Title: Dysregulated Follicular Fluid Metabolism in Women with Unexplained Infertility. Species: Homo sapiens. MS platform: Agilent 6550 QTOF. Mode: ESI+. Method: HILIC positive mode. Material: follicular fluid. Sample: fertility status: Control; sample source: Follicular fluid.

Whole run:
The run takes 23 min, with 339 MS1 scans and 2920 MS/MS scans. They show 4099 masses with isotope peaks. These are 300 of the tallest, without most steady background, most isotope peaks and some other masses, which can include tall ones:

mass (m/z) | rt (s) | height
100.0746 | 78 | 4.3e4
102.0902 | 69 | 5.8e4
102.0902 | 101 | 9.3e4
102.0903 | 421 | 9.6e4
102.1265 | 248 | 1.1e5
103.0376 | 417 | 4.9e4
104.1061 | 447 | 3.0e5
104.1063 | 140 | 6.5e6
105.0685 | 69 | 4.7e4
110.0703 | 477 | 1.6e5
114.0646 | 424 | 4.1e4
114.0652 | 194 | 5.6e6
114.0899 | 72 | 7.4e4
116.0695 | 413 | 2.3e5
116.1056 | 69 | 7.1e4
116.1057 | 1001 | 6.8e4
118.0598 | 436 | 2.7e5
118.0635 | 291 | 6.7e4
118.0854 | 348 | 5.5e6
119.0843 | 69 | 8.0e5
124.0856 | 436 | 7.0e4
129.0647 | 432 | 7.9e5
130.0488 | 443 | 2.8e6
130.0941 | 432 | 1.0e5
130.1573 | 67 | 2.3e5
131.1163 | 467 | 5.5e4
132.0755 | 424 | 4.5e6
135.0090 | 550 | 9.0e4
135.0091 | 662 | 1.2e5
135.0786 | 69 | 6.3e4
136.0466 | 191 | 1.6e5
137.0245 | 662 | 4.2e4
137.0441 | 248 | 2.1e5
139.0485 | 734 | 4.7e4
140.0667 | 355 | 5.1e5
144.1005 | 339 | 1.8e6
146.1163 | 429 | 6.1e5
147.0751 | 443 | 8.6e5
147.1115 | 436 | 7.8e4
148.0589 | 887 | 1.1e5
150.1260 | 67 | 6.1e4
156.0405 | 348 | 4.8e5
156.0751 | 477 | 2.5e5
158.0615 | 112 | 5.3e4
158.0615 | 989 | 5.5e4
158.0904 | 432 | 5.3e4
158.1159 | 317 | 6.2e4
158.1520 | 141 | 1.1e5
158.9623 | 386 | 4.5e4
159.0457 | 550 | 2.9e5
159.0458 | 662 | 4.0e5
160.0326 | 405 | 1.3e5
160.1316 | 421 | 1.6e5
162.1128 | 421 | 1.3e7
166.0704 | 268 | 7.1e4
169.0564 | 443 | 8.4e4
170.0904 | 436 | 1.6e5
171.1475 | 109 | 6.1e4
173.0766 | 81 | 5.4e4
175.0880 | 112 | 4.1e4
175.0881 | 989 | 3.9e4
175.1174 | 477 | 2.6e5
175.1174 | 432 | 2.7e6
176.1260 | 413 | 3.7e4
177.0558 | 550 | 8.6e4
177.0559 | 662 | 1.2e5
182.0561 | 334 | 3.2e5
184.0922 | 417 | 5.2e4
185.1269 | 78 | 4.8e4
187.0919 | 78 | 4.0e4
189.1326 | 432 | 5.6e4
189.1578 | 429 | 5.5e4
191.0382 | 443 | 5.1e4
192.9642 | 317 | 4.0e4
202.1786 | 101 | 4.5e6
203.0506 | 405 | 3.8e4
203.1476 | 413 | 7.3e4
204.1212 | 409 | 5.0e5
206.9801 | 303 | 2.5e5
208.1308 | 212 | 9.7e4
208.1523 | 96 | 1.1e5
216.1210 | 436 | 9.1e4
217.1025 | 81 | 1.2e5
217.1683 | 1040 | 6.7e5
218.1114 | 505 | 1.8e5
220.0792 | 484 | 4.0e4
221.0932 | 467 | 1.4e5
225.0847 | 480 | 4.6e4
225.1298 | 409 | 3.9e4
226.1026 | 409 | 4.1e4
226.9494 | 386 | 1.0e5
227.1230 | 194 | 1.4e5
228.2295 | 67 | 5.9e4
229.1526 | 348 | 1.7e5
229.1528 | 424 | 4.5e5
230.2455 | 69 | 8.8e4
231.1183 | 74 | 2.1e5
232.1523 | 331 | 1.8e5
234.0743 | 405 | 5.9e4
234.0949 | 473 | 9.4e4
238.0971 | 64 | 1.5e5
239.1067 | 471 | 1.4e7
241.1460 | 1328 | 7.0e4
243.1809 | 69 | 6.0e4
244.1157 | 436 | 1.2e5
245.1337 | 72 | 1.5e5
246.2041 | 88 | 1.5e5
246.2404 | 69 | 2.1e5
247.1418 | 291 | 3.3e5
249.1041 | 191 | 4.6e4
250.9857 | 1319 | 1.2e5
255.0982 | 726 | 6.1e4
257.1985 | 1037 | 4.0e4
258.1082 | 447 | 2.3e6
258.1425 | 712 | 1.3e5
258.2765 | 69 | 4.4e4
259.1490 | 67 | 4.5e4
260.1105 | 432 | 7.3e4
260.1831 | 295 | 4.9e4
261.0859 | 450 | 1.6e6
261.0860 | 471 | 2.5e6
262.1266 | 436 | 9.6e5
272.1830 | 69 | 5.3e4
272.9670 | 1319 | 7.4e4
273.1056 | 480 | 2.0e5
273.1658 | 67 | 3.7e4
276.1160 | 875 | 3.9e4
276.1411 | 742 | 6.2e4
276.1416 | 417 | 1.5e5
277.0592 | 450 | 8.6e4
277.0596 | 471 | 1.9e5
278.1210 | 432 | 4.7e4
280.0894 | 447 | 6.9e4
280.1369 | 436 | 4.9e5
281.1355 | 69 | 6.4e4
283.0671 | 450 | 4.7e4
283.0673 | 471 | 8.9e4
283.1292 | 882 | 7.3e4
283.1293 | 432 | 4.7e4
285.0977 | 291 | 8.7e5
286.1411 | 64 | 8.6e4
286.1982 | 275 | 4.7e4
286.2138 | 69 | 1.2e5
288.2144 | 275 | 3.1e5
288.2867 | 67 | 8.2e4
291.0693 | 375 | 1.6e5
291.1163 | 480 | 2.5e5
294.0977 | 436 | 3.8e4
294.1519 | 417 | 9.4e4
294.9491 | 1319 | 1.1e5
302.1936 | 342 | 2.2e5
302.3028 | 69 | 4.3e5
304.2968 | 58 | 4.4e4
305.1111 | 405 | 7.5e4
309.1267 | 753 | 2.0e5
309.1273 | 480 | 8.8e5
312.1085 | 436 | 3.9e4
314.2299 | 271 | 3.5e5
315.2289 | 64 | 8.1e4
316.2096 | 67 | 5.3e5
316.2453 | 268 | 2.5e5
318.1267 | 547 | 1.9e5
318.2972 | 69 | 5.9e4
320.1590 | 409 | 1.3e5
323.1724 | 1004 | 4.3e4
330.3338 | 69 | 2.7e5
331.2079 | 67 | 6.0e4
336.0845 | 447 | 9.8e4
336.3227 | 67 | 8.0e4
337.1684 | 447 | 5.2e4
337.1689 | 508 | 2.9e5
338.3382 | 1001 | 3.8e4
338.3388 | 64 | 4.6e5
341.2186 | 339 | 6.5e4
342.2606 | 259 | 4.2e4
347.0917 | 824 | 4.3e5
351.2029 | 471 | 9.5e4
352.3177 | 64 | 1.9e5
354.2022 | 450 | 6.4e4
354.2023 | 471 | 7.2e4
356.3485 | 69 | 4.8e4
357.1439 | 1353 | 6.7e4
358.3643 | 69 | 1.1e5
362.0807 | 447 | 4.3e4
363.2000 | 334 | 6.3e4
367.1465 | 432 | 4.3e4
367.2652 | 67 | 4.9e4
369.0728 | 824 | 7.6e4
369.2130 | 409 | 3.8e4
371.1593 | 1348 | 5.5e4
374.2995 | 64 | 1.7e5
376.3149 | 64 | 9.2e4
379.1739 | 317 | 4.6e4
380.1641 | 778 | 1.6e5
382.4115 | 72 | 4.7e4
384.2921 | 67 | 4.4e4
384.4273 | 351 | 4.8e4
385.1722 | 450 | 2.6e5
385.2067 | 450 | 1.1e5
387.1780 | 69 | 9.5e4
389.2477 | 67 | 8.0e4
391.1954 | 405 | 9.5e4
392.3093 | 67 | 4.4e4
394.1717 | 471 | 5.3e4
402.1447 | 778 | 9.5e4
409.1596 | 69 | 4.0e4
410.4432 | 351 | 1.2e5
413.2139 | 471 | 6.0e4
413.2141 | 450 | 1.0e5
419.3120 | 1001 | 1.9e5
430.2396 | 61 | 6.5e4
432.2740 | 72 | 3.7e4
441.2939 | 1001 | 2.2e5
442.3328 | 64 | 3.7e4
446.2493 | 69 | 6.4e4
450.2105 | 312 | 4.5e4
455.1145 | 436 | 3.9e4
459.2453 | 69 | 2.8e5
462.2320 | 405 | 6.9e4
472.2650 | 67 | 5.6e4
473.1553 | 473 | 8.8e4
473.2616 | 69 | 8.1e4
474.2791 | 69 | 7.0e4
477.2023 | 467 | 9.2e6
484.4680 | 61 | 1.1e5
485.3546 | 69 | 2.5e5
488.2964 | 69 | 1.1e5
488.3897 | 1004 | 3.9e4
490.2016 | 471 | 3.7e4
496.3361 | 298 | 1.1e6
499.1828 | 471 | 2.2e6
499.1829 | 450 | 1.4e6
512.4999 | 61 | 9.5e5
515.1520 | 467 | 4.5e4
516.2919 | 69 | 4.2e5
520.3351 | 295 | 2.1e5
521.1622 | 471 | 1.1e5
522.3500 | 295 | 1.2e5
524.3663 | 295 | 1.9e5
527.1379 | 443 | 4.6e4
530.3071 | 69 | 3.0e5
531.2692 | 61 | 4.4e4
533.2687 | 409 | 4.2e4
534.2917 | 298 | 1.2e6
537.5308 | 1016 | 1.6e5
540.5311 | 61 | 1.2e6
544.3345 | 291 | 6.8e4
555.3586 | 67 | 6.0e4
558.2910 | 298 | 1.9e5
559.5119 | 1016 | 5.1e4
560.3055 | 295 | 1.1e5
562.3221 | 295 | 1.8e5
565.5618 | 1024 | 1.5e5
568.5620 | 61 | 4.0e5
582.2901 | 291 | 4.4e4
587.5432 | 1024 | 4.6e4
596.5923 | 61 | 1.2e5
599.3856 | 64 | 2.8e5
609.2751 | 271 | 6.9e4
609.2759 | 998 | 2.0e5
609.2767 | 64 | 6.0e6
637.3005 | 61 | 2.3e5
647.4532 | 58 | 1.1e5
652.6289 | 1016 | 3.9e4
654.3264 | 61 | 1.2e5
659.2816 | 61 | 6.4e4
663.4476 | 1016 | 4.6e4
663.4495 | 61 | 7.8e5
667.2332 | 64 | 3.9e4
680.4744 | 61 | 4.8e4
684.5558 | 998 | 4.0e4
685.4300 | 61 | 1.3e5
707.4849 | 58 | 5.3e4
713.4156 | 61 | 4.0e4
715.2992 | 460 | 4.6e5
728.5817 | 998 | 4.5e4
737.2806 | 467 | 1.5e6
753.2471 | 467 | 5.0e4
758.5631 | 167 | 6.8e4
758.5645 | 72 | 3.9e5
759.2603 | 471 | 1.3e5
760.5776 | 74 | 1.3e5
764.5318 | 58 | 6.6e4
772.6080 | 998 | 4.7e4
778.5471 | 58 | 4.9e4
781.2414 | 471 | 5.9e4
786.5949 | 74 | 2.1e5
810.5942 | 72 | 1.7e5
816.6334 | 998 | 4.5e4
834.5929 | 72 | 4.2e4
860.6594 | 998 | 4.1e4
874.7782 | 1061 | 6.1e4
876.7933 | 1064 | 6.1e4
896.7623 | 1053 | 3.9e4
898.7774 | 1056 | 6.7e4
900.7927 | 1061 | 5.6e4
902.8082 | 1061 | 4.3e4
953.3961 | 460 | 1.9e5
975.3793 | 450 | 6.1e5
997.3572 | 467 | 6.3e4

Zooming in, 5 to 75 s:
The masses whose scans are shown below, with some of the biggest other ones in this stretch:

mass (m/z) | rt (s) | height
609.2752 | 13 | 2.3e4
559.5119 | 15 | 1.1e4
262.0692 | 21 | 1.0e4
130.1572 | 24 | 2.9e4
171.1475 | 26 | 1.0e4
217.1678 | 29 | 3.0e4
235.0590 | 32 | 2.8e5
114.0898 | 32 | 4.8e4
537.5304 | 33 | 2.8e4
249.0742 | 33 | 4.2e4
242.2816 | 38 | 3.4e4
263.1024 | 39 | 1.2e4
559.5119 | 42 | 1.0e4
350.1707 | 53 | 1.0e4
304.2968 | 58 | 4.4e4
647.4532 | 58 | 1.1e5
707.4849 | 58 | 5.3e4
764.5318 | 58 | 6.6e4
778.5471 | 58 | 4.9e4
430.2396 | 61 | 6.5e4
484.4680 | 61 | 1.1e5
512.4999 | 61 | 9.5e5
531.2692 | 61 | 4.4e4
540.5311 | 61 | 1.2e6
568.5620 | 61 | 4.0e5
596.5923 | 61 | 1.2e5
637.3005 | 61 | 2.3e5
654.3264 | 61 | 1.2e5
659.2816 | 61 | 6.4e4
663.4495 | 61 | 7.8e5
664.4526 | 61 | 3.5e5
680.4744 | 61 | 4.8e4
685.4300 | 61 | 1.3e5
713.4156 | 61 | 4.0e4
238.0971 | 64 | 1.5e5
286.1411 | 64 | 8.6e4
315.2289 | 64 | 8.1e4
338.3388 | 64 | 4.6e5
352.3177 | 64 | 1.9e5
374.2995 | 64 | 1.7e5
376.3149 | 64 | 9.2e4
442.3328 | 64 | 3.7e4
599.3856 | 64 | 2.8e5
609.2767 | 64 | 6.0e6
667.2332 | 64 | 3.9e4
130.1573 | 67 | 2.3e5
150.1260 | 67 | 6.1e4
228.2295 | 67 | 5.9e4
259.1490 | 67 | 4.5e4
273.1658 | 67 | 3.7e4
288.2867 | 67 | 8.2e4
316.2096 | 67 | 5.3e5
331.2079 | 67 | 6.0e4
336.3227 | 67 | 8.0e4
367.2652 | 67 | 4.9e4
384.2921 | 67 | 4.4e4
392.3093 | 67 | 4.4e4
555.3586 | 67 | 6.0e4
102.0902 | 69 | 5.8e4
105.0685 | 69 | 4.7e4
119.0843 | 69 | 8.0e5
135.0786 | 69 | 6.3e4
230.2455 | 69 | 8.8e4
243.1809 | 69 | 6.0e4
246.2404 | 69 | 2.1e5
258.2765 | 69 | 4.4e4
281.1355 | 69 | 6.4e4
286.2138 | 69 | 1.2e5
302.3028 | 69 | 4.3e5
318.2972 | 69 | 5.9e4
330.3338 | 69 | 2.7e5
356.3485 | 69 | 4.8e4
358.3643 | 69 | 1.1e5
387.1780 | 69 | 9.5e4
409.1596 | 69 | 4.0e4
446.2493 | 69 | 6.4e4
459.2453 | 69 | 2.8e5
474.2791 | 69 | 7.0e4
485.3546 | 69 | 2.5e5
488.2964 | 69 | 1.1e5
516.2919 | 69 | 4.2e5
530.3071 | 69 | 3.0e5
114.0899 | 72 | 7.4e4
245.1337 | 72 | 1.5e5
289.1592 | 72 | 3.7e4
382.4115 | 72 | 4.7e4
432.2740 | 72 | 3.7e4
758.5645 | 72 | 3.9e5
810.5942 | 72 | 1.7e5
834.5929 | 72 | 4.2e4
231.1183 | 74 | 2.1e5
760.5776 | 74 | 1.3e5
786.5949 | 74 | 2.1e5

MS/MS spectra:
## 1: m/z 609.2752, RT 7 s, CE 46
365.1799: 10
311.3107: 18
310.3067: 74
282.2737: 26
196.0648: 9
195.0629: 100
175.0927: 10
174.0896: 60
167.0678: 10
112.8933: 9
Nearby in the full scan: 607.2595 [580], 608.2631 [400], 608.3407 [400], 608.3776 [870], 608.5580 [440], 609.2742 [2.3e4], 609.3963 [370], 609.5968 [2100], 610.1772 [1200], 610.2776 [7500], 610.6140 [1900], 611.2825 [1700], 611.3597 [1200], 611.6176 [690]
Reserpine, COC(=O)C1C2CC3c4[nH]c5cc(OC)ccc5c4CCN3CC2CC(OC(=O)c2cc(OC)c(OC)c(OC)c2)C1OC or a close isomer (C33H40N2O9, [M+H]+).
Assigned peaks:
174.0896 = C11H12NO+
195.0629 = C10H11O4+
Ranked candidates for C33H40N2O9 [M+H]+:
0.36 Reserpine, COC(=O)C1C2CC3c4[nH]c5cc(OC)ccc5c4CCN3CC2CC(OC(=O)c2cc(OC)c(OC)c(OC)c2)C1OC
0.12 Methoserpidine, COC(=O)C1C2CC3c4[nH]c5ccc(OC)cc5c4CCN3CC2CC(OC(=O)c2cc(OC)c(OC)c(OC)c2)C1OC
0.52 something else

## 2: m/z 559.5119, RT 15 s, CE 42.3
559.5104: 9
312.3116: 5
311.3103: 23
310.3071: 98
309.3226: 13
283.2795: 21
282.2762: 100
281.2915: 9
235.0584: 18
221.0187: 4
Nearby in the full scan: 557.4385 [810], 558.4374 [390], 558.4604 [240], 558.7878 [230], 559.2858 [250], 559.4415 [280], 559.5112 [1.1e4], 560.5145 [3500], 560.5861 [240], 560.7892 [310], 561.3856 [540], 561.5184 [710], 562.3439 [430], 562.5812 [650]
Ion C34H68N2NaO2+, likely [M+Na]+ of C34H68N2O2; structure open. This ion alone may not settle the call.
Assigned peaks:
281.2915 = C18H37N2+
282.2762 = C18H36NO+
309.3226 = C20H41N2+
310.3071 = C20H40NO+
559.5104 = precursor

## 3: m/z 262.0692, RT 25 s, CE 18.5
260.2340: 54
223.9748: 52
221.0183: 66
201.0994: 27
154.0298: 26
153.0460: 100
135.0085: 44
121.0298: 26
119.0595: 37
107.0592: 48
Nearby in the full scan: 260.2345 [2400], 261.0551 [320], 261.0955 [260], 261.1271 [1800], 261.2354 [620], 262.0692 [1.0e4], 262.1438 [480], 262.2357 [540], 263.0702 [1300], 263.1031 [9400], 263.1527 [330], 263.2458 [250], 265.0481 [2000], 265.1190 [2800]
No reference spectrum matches. No formula scored well. Fragments with one fitting formula: 119.0595 C7H7N2+, 107.0592 C6H7N2+.

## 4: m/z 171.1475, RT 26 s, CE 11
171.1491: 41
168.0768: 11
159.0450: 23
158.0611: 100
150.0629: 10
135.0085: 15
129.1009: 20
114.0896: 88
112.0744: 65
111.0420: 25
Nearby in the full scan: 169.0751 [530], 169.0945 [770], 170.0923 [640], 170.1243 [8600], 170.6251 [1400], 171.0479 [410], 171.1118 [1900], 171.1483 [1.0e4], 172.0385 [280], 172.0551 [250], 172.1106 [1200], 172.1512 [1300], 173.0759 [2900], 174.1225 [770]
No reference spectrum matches. No formula scored well. Mass differences fit C3H6 to 129.1009, C3H9N to 112.0744.

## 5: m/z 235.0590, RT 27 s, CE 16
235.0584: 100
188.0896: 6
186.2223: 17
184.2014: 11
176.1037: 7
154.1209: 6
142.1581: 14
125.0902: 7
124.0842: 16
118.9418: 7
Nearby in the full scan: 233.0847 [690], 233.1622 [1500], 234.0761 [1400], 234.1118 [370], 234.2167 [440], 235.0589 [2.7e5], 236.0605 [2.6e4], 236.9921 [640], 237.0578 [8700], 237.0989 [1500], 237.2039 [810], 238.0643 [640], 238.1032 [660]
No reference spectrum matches. No formula scored well.

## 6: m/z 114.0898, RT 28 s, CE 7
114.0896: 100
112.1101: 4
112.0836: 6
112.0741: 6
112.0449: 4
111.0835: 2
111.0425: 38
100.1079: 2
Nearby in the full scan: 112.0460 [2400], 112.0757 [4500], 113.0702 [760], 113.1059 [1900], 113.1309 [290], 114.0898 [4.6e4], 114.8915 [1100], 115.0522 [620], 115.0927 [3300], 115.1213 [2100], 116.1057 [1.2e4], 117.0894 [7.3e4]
Tentative composition C6H12NO+. Possibly formed in the source.

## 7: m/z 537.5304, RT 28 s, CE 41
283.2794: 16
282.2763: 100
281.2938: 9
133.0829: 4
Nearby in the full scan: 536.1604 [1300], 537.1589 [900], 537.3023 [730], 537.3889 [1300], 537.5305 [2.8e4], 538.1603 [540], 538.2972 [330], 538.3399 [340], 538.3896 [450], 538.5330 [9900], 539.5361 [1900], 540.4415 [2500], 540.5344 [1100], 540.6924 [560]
Tentatively N-[2-(hexadecanoylamino)ethyl]hexadecanamide, CCCCCCCCCCCCCCCC(=O)NCCNC(=O)CCCCCCCCCCCCCCC or a related isomer (C34H68N2O2, [M+H]+). This scan alone may not settle the call.
Assigned peaks:
281.2938 = C18H37N2+
282.2763 = C18H36NO+

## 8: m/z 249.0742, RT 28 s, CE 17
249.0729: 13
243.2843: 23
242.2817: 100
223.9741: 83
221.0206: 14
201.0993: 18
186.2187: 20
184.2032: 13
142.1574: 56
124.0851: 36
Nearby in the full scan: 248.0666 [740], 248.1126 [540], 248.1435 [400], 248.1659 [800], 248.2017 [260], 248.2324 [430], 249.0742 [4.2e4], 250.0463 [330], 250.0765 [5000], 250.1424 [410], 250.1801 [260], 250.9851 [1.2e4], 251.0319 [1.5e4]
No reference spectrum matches. No formula scored well. Fragments with one fitting formula: 124.0851 C6H10N3+.

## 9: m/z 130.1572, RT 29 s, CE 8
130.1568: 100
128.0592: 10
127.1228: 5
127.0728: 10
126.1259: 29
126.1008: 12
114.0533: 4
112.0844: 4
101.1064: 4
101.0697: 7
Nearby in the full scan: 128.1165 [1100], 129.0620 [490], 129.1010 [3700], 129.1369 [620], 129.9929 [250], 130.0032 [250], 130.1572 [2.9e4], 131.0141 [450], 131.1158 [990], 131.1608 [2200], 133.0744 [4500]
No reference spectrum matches. No formula scored well.

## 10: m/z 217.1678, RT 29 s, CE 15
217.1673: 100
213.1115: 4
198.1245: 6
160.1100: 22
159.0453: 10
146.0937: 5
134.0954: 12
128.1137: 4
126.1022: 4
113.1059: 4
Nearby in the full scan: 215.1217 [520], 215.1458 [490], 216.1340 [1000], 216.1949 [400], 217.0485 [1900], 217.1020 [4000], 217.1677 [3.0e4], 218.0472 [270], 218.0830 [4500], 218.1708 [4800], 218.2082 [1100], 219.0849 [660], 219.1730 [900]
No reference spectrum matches. No formula scored well. Fragments with one fitting formula: 160.1100 C11H14N+, 134.0954 C9H12N+, 113.1059 C6H13N2+.

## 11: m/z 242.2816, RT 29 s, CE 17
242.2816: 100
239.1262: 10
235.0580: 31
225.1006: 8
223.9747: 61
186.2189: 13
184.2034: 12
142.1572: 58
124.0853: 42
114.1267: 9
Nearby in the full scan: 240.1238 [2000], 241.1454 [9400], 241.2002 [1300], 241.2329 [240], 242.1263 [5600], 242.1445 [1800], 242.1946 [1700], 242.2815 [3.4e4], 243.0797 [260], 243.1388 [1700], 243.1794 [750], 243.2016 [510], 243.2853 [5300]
Tentative composition C16H36N+.

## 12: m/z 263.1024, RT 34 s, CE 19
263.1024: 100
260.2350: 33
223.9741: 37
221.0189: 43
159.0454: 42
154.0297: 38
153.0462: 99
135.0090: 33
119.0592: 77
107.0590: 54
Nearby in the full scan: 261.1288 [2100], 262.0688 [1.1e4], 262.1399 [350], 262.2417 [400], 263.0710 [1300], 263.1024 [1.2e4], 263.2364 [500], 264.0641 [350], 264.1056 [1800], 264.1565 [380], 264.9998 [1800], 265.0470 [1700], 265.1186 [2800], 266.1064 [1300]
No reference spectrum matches. No formula scored well. Fragments with one fitting formula: 119.0592 C7H7N2+, 107.0590 C6H7N2+.

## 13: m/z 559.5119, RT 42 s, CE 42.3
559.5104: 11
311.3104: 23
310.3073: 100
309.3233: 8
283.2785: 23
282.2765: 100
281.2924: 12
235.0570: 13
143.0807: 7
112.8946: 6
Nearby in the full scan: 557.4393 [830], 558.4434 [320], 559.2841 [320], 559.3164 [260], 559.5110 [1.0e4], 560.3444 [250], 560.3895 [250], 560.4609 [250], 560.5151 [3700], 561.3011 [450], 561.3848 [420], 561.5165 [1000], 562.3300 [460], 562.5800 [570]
Ion C34H68N2NaO2+, likely [M+Na]+ of C34H68N2O2; structure open. This ion alone may not settle the call.
Assigned peaks:
143.0807 = C6H11N2O2+
281.2924 = C18H37N2+
282.2765 = C18H36NO+
309.3233 = C20H41N2+
310.3073 = C20H40NO+
559.5104 = precursor

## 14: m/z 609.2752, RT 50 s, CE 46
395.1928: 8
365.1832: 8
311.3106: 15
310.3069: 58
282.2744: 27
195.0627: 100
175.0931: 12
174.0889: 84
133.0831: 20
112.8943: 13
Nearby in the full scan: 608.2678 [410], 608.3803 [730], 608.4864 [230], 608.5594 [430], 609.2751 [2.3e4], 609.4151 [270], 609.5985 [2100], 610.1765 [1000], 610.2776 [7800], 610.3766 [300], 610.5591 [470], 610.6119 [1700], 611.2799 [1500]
Reserpine, COC(=O)C1C2CC3c4[nH]c5cc(OC)ccc5c4CCN3CC2CC(OC(=O)c2cc(OC)c(OC)c(OC)c2)C1OC or a close isomer (C33H40N2O9, [M+H]+).
Assigned peaks:
174.0889 = C11H12NO+
195.0627 = C10H11O4+
365.1832 = C22H25N2O3+
395.1928 = C23H27N2O4+
Ranked candidates for C33H40N2O9 [M+H]+:
0.37 Reserpine, COC(=O)C1C2CC3c4[nH]c5cc(OC)ccc5c4CCN3CC2CC(OC(=O)c2cc(OC)c(OC)c(OC)c2)C1OC
0.12 Methoserpidine, COC(=O)C1C2CC3c4[nH]c5ccc(OC)cc5c4CCN3CC2CC(OC(=O)c2cc(OC)c(OC)c(OC)c2)C1OC
0.51 something else

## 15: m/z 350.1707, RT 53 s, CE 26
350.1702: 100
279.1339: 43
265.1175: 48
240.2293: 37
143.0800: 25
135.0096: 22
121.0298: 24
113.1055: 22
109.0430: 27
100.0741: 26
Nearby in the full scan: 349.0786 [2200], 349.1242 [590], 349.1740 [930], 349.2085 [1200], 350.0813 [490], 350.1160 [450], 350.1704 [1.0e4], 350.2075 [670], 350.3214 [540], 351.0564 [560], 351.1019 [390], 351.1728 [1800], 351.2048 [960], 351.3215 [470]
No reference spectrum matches. No formula scored well. Fragments with one fitting formula: 143.0800 C6H11N2O2+, 113.1055 C6H13N2+.

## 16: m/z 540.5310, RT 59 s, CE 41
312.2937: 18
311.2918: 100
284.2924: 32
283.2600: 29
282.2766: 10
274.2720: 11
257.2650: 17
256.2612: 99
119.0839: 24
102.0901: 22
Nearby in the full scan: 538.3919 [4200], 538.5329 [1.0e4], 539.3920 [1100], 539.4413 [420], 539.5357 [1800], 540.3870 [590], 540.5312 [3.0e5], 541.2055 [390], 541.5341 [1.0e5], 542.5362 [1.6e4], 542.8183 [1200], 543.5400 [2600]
The ion is C34H70NO3+.
Assigned peaks:
102.0901 = C5H12NO+
119.0839 = C9H11+
256.2612 = C16H34NO+
274.2720 = C16H36NO2+
282.2766 = C18H36NO+
283.2600 = C18H35O2+
284.2924 = C18H38NO+
311.2918 = C20H39O2+

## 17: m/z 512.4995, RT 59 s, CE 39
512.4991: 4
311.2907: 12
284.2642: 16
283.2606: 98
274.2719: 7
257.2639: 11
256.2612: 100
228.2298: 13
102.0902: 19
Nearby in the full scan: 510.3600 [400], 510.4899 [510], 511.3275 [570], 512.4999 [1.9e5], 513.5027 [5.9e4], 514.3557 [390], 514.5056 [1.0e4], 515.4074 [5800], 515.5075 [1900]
Tentative composition C32H66NO3+. This scan alone may not settle the call.
Assigned peaks:
102.0902 = C5H12NO+
228.2298 = C14H30NO+
256.2612 = C16H34NO+
274.2719 = C16H36NO2+
283.2606 = C18H35O2+
311.2907 = C20H39O2+
512.4991 = precursor

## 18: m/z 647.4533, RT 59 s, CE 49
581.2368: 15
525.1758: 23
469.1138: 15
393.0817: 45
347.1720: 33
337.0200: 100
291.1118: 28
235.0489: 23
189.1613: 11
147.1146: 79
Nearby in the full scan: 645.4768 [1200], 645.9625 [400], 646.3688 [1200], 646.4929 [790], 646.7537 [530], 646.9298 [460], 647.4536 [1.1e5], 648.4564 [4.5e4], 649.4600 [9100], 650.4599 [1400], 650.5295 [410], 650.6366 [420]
Tentative composition C42H64O3P+. This spectrum alone may not be enough to confirm it. Some main peaks are unassigned, so the spectrum may be mixed.

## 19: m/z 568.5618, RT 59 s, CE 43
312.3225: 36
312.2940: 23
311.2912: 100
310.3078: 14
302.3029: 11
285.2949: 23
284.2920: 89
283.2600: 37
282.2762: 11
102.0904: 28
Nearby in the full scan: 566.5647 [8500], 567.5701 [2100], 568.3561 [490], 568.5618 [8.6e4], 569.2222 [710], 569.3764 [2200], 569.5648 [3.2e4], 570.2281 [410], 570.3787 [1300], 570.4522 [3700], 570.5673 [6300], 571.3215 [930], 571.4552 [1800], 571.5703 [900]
The ion is C36H74NO3+.
Assigned peaks:
282.2762 = C18H36NO+
283.2600 = C18H35O2+
284.2920 = C18H38NO+
302.3029 = C18H40NO2+
310.3078 = C20H40NO+
311.2912 = C20H39O2+
312.3225 = C20H42NO+

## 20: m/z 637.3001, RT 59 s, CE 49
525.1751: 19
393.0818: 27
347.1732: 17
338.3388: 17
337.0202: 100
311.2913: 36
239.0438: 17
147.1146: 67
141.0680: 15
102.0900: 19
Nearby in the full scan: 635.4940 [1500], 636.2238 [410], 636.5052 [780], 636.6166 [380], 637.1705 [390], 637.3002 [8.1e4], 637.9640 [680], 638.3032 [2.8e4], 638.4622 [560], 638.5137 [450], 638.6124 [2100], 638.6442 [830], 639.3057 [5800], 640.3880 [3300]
Tentative composition C33H51O8P2+.
Assigned peaks:
141.0680 = C11H9+
147.1146 = C11H15+
311.2913 = C20H39O2+
337.0202 = C11H15O8P2+
393.0818 = C15H23O8P2+
525.1751 = C25H35O8P2+
Ranked candidates for C33H50O8P2 [M+H]+:
0.15 CC(C)(C)c1ccc(OP2(=O)OCC3(CO2)COP(=O)(Oc2ccc(C(C)(C)C)cc2C(C)(C)C)OC3)c(C(C)(C)C)c1
0.07 CC(C)(C)c1cccc(C(C)(C)C)c1OP1(=O)OCC2(CO1)COP(=O)(Oc1c(C(C)(C)C)cccc1C(C)(C)C)OC2 (in silico)
0.78 something else

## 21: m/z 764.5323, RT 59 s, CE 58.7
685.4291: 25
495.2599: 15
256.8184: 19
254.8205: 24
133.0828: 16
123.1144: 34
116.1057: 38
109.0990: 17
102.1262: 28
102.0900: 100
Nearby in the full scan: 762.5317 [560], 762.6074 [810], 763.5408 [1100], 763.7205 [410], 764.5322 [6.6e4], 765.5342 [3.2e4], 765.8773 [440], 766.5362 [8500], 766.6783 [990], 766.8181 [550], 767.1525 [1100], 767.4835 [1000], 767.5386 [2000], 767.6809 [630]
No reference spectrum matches. No formula scored well. Fragments with one fitting formula: 102.1262 C6H16N+.

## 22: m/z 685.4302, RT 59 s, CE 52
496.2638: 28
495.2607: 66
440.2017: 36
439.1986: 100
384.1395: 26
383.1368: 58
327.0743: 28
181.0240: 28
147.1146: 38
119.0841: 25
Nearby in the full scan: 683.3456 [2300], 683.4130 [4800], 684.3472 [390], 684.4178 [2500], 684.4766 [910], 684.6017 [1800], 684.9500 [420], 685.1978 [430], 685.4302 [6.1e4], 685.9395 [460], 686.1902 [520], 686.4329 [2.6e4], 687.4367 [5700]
Likely Tris(2,4-di-tert-butylphenyl)phosphate, CC(C)(C)c1ccc(OP(=O)(Oc2ccc(C(C)(C)C)cc2C(C)(C)C)Oc2ccc(C(C)(C)C)cc2C(C)(C)C)c(C(C)(C)C)c1 (C42H63O4P, [M+Na]+). This ion alone may not settle the call.
Assigned peaks:
119.0841 = C9H11+

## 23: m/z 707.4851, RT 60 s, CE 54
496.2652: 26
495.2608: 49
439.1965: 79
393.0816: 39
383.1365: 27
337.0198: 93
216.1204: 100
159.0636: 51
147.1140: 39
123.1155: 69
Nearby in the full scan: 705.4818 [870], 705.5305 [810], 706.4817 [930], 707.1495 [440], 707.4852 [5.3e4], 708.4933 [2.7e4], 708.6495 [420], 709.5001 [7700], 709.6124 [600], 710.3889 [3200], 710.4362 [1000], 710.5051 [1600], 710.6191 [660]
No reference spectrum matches. No formula scored well. Fragments with one fitting formula: 123.1155 C9H15+.

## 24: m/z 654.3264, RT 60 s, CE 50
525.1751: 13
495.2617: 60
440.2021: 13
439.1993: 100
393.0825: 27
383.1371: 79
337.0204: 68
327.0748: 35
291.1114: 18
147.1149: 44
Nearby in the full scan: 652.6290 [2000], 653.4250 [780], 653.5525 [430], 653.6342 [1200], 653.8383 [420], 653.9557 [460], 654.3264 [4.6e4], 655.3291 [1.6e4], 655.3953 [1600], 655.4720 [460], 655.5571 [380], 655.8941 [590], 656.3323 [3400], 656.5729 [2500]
Comes out with scan 20, and together they fit one molecule, C33H50O8P2, as [M+H]+ there and [M+NH4]+ here. That would make the ion C33H54NO8P2+.
Assigned peaks:
147.1149 = C11H15+
337.0204 = C11H15O8P2+
383.1371 = C15H29O7P2+
393.0825 = C15H23O8P2+
525.1751 = C25H35O8P2+

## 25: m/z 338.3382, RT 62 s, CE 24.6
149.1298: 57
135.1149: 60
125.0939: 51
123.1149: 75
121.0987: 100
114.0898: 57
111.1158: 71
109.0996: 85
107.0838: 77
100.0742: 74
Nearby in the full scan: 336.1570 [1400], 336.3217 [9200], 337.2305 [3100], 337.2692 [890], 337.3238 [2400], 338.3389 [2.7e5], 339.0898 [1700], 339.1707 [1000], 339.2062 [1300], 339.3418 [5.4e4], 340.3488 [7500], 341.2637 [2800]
A weak lead: FA 22:1 amide, C22H43NO, [M+H]+. Some main peaks are unassigned, so the spectrum may be mixed.

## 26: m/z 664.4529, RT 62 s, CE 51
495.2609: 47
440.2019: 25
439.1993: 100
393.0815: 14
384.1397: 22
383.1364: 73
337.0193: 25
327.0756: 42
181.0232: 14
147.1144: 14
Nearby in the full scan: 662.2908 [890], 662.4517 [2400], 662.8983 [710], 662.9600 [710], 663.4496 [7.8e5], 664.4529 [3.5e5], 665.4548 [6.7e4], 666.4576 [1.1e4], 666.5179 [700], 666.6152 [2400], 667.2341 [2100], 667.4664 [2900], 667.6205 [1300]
Likely Tris(2,4-di-tert-butylphenyl)phosphate, CC(C)(C)c1ccc(OP(=O)(Oc2ccc(C(C)(C)C)cc2C(C)(C)C)Oc2ccc(C(C)(C)C)cc2C(C)(C)C)c(C(C)(C)C)c1 (C42H63O4P, [M+H]+). What was isolated is the M+1 isotope of that ion.

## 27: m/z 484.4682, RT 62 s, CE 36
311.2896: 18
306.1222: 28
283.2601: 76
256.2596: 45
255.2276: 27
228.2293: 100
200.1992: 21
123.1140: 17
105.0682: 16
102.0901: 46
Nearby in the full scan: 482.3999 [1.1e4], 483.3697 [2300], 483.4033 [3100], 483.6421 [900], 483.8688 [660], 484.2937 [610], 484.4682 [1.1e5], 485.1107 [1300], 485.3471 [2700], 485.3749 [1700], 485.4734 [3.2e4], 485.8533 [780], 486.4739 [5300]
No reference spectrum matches. Tentative formulas, best first: C30H62NO3+ 0.65. The first would be C30H61NO3 as [M+H]+. Under C30H62NO3+: assigned ions: 283.2601 C18H35O2+, 228.2293 C14H30NO+, 200.1992 C12H26NO+, 105.0682 C8H9+, 102.0901 C5H12NO+.

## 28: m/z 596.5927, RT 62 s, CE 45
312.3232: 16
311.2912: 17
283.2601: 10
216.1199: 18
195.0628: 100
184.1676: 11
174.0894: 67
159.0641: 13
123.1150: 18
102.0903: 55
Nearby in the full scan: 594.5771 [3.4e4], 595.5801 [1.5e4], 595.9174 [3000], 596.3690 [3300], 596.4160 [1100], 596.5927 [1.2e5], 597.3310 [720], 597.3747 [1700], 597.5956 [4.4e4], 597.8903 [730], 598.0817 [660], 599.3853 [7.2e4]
Tentative composition C38H78NO3+. This spectrum alone may not be enough to confirm it. Some main peaks are unassigned, so the spectrum may be mixed.

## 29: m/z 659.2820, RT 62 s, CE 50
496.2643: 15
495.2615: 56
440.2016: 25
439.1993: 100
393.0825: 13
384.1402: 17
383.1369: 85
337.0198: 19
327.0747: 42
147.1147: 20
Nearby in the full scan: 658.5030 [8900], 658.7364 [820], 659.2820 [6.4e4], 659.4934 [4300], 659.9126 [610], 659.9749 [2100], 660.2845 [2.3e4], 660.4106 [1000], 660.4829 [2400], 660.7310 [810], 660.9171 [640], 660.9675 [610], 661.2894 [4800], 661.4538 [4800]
Comes out with scan 20, and the two masses fit one molecule, C33H50O8P2, as [M+H]+ there and [M+Na]+ here. The ion is then C33H50NaO8P2+.
Assigned peaks:
147.1147 = C11H15+

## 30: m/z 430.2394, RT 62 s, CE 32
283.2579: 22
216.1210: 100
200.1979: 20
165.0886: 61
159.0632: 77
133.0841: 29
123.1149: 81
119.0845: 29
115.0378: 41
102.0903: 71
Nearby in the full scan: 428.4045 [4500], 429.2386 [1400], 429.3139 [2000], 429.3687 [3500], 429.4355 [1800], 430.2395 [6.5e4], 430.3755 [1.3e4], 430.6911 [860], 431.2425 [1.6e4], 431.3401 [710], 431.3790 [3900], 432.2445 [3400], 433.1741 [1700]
Likely COC(=O)CCC(=O)OCCN1C(C)(C)CC(OC(=O)CCC(=O)OC)CC1(C)C (C21H35NO8, [M+H]+). This scan alone may not settle the call.
Assigned peaks:
102.0903 = C5H12NO+
115.0378 = C5H7O3+
119.0845 = C9H11+
123.1149 = C9H15+
133.0841 = C6H13O3+
159.0632 = C7H11O4+
216.1210 = C10H18NO4+
Ranked candidates for C21H35NO8 [M+H]+:
0.73 COC(=O)CCC(=O)OCCN1C(C)(C)CC(OC(=O)CCC(=O)OC)CC1(C)C
0.27 something else

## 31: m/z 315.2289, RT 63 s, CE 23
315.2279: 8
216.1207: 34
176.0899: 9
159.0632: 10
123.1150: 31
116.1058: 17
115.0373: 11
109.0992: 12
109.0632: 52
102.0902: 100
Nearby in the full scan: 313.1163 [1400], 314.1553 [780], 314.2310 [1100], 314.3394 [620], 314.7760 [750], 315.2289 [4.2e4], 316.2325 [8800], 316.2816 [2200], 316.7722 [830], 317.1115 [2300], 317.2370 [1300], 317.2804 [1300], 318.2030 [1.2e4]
Tentative composition C21H31O2+. Some main peaks are unassigned, so the spectrum may be mixed.

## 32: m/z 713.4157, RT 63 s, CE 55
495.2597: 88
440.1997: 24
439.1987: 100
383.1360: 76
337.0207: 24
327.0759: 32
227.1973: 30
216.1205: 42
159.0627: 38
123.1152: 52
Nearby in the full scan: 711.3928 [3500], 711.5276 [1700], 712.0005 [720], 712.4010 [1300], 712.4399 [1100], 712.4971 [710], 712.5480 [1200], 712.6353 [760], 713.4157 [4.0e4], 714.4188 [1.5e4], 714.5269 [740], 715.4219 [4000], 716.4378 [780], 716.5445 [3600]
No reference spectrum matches. No formula scored well. Fragments with one fitting formula: 123.1152 C9H15+.

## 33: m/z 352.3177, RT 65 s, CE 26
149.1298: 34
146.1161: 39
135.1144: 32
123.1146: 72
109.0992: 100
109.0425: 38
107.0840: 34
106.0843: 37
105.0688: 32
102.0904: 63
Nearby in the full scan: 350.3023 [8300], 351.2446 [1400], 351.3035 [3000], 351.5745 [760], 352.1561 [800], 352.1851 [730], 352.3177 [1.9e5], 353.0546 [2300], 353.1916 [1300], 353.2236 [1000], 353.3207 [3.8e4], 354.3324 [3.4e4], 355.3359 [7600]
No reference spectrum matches. No formula scored well. Fragments with one fitting formula: 107.0840 C8H11+, 105.0688 C8H9+.

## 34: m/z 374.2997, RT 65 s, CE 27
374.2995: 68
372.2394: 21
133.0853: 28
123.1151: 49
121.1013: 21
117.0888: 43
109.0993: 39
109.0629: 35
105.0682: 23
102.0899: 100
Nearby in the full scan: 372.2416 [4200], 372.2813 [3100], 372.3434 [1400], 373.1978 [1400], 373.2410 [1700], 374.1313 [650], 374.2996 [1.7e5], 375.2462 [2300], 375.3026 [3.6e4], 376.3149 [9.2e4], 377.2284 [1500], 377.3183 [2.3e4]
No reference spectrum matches. No formula scored well. Fragments with one fitting formula: 133.0853 C6H13O3+, 123.1151 C9H15+, 105.0682 C8H9+.

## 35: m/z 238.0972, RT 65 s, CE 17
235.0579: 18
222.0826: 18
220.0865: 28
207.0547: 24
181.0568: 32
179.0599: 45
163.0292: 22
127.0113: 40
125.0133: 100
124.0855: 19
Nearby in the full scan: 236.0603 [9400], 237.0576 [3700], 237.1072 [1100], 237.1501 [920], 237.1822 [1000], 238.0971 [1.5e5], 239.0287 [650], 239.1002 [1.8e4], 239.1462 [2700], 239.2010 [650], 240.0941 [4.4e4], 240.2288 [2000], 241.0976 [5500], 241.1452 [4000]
[M+H]+ of C13H16ClNO; best candidate, uncertain: Ketamine, CNC1(c2ccccc2Cl)CCCCC1=O.
Assigned peaks:
125.0133 = C7H6Cl+
163.0292 = C10H8Cl+ loss of C3H9NO
179.0599 = C11H12Cl+ loss of C2H5NO
207.0547 = C12H12ClO+ loss of CH5N
220.0865 = C13H15ClN+ loss of H2O
Ranked candidates for C13H16ClNO [M+H]+:
0.58 Ketamine, CNC1(c2ccccc2Cl)CCCCC1=O
0.42 something else

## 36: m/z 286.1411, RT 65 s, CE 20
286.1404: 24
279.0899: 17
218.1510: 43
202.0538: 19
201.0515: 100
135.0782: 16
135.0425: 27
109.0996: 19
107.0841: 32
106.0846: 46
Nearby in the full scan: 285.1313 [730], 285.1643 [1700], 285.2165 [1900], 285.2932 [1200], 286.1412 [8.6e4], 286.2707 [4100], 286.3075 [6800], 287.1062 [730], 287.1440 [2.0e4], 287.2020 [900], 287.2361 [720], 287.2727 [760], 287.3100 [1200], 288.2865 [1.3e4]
The ion is C17H20NO3+. Class: Benzodioxoles.
Assigned peaks:
106.0846 = C4H12NO2+
107.0841 = C8H11+
109.0996 = C8H13+
135.0425 = C8H7O2+
286.1404 = precursor

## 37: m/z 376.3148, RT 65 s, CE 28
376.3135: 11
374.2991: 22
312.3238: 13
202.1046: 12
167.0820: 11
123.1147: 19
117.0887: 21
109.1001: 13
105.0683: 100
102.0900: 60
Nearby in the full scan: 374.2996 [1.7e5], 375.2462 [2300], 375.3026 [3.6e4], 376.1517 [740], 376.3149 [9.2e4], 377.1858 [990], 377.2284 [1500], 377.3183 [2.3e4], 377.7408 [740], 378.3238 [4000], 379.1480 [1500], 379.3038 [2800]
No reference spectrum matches. No formula scored well. Fragments with one fitting formula: 109.1001 C8H13+, 105.0683 C8H9+.

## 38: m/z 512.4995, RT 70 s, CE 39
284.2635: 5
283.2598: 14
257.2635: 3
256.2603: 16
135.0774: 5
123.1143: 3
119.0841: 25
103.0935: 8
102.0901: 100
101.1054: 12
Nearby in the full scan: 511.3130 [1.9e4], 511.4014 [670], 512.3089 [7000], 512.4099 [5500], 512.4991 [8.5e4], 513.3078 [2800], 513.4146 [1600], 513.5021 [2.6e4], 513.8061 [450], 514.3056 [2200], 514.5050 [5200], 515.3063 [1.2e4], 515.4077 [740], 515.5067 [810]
The ion is C32H66NO3+. Class: Fatty Acyls.
Assigned peaks:
102.0901 = C5H12NO+
119.0841 = C9H11+
256.2603 = C16H34NO+
283.2598 = C18H35O2+

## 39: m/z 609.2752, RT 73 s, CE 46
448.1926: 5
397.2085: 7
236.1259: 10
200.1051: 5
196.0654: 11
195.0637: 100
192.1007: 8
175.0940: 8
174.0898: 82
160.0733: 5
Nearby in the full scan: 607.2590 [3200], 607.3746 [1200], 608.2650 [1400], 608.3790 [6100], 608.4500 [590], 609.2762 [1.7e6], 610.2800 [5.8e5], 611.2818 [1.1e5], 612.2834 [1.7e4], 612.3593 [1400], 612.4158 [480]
C33H40N2O9, seen as [M+H]+. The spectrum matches Reserpine, c1c(C(=O)OC2CC3CN4CCc5c([nH]c6cc(OC)ccc56)C4CC3C(C(=O)OC)C2OC)cc(OC)c(OC)c1OC (MSI level 2).
Assigned peaks:
174.0898 = C11H12NO+
192.1007 = C11H14NO2+
195.0637 = C10H11O4+
200.1051 = C13H14NO+
236.1259 = C13H18NO3+
397.2085 = C23H29N2O4+
448.1926 = C23H30NO8+

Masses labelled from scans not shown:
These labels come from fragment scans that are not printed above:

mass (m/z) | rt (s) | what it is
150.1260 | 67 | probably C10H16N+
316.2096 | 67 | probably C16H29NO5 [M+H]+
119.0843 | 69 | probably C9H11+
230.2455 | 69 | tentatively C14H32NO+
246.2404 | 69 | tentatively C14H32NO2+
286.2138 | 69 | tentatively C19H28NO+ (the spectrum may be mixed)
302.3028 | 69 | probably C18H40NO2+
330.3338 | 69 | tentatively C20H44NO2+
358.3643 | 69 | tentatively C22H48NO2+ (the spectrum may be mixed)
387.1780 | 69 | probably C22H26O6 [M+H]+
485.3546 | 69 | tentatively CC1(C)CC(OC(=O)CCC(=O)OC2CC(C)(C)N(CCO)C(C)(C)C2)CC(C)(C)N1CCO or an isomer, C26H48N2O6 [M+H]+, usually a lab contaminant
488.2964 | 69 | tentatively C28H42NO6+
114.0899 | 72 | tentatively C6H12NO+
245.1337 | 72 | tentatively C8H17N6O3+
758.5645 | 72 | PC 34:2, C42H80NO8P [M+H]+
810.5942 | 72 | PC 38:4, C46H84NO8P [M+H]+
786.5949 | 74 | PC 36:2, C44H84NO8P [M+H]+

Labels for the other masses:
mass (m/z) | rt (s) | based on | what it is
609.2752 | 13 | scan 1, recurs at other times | Reserpine or an isomer, C33H40N2O9 [M+H]+, often an added standard (perhaps background, or a peak's tail)
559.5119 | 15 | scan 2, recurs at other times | probably C34H68N2O2 [M+Na]+ (perhaps background, or a peak's tail)
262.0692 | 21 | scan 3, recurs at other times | unassigned (perhaps background, or a peak's tail)
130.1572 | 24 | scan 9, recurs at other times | unassigned (perhaps background, or a peak's tail)
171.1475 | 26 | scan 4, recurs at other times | unassigned (perhaps background, or a peak's tail)
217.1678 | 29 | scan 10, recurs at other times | unassigned (perhaps background, or a peak's tail)
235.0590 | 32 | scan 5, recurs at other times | unassigned (perhaps background, or a peak's tail)
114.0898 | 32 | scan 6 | tentatively C6H12NO+
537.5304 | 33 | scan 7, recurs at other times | tentatively N-[2-(hexadecanoylamino)ethyl]hexadecanamide or an isomer, C34H68N2O2 [M+H]+, usually a lab contaminant (perhaps background, or a peak's tail)
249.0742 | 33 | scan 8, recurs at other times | unassigned (perhaps background, or a peak's tail)
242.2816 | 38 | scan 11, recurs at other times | tentatively C16H36N+ (perhaps background, or a peak's tail)
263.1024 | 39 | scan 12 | unassigned
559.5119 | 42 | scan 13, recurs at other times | probably C34H68N2O2 [M+Na]+ (perhaps background, or a peak's tail)
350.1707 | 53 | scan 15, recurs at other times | unassigned (perhaps background, or a peak's tail)
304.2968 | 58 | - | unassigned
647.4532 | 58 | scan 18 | tentatively C42H64O3P+ (the spectrum may be mixed)
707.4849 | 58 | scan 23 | unassigned
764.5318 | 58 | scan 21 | unassigned
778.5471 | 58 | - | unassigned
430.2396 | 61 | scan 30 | likely COC(=O)CCC(=O)OCCN1C(C)(C)CC(OC(=O)CCC(=O)OC)CC1(C)C, C21H35NO8 [M+H]+, usually a lab contaminant
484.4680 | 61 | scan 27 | unassigned
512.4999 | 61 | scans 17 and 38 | tentatively C32H66NO3+
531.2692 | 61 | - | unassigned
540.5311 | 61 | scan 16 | C34H70NO3+
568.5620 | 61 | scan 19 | C36H74NO3+
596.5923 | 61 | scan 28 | tentatively C38H78NO3+ (the spectrum may be mixed)
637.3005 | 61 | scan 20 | tentatively C33H51O8P2+, which with 659.2816 and 654.3264 fits [M+H]+ of C33H50O8P2
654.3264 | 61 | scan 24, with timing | probably [M+NH4]+ of the molecule that gives 637.3005 (tentatively C33H50O8P2)
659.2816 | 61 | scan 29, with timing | probably [M+Na]+ of the molecule that gives 637.3005 (tentatively C33H50O8P2)
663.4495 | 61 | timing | probably [M+H]+ of the molecule that gives 685.4300 (likely Tris(2,4-di-tert-butylphenyl)phosphate), usually a lab contaminant
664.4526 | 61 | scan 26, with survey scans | probably an isotope peak of 663.4495
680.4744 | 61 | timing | probably [M+NH4]+ of the molecule that gives 685.4300 (likely Tris(2,4-di-tert-butylphenyl)phosphate), usually a lab contaminant
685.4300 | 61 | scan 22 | likely Tris(2,4-di-tert-butylphenyl)phosphate, C42H63O4P [M+Na]+, usually a lab contaminant
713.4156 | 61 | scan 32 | unassigned
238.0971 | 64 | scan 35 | tentatively Ketamine, C13H16ClNO [M+H]+
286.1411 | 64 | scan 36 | C17H20NO3+
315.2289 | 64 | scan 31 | tentatively C21H31O2+ (the spectrum may be mixed)
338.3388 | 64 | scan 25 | tentatively FA 22:1 amide, C22H43NO [M+H]+ (the spectrum may be mixed), usually a lab contaminant
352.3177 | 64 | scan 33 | unassigned
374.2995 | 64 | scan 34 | unassigned
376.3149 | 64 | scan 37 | unassigned
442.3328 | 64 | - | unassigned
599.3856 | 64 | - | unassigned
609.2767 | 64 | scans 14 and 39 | Reserpine or an isomer, C33H40N2O9 [M+H]+, often an added standard
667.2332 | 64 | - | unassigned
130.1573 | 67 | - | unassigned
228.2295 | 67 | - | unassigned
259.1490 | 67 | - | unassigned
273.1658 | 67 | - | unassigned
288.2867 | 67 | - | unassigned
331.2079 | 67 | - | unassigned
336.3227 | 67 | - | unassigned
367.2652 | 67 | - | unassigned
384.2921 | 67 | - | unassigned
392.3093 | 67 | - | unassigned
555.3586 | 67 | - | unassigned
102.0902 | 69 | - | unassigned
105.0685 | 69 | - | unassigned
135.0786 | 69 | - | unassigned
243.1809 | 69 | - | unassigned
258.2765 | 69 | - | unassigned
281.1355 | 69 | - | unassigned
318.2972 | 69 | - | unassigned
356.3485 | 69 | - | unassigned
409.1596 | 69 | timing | probably [M+Na]+ of the molecule that gives 387.1780 (C22H26O6)
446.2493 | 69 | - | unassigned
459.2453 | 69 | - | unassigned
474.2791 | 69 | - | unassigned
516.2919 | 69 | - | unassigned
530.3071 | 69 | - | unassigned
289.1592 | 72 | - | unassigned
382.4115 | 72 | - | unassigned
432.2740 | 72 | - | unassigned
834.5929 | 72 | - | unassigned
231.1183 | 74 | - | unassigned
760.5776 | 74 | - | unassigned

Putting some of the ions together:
- At 61 s, 3 masses probably come from one molecule, likely Tris(2,4-di-tert-butylphenyl)phosphate (C42H63O4P), usually a lab contaminant: 685.4300 [M+Na]+, 663.4495 [M+H]+ and 680.4744 [M+NH4]+.
- At 61 s, 3 masses probably come from one molecule, C33H50O8P2: 637.3005 [M+H]+, 659.2816 [M+Na]+ and 654.3264 [M+NH4]+.
- At 69 s, 2 masses probably come from one molecule, C22H26O6: 387.1780 [M+H]+ and 409.1596 [M+Na]+.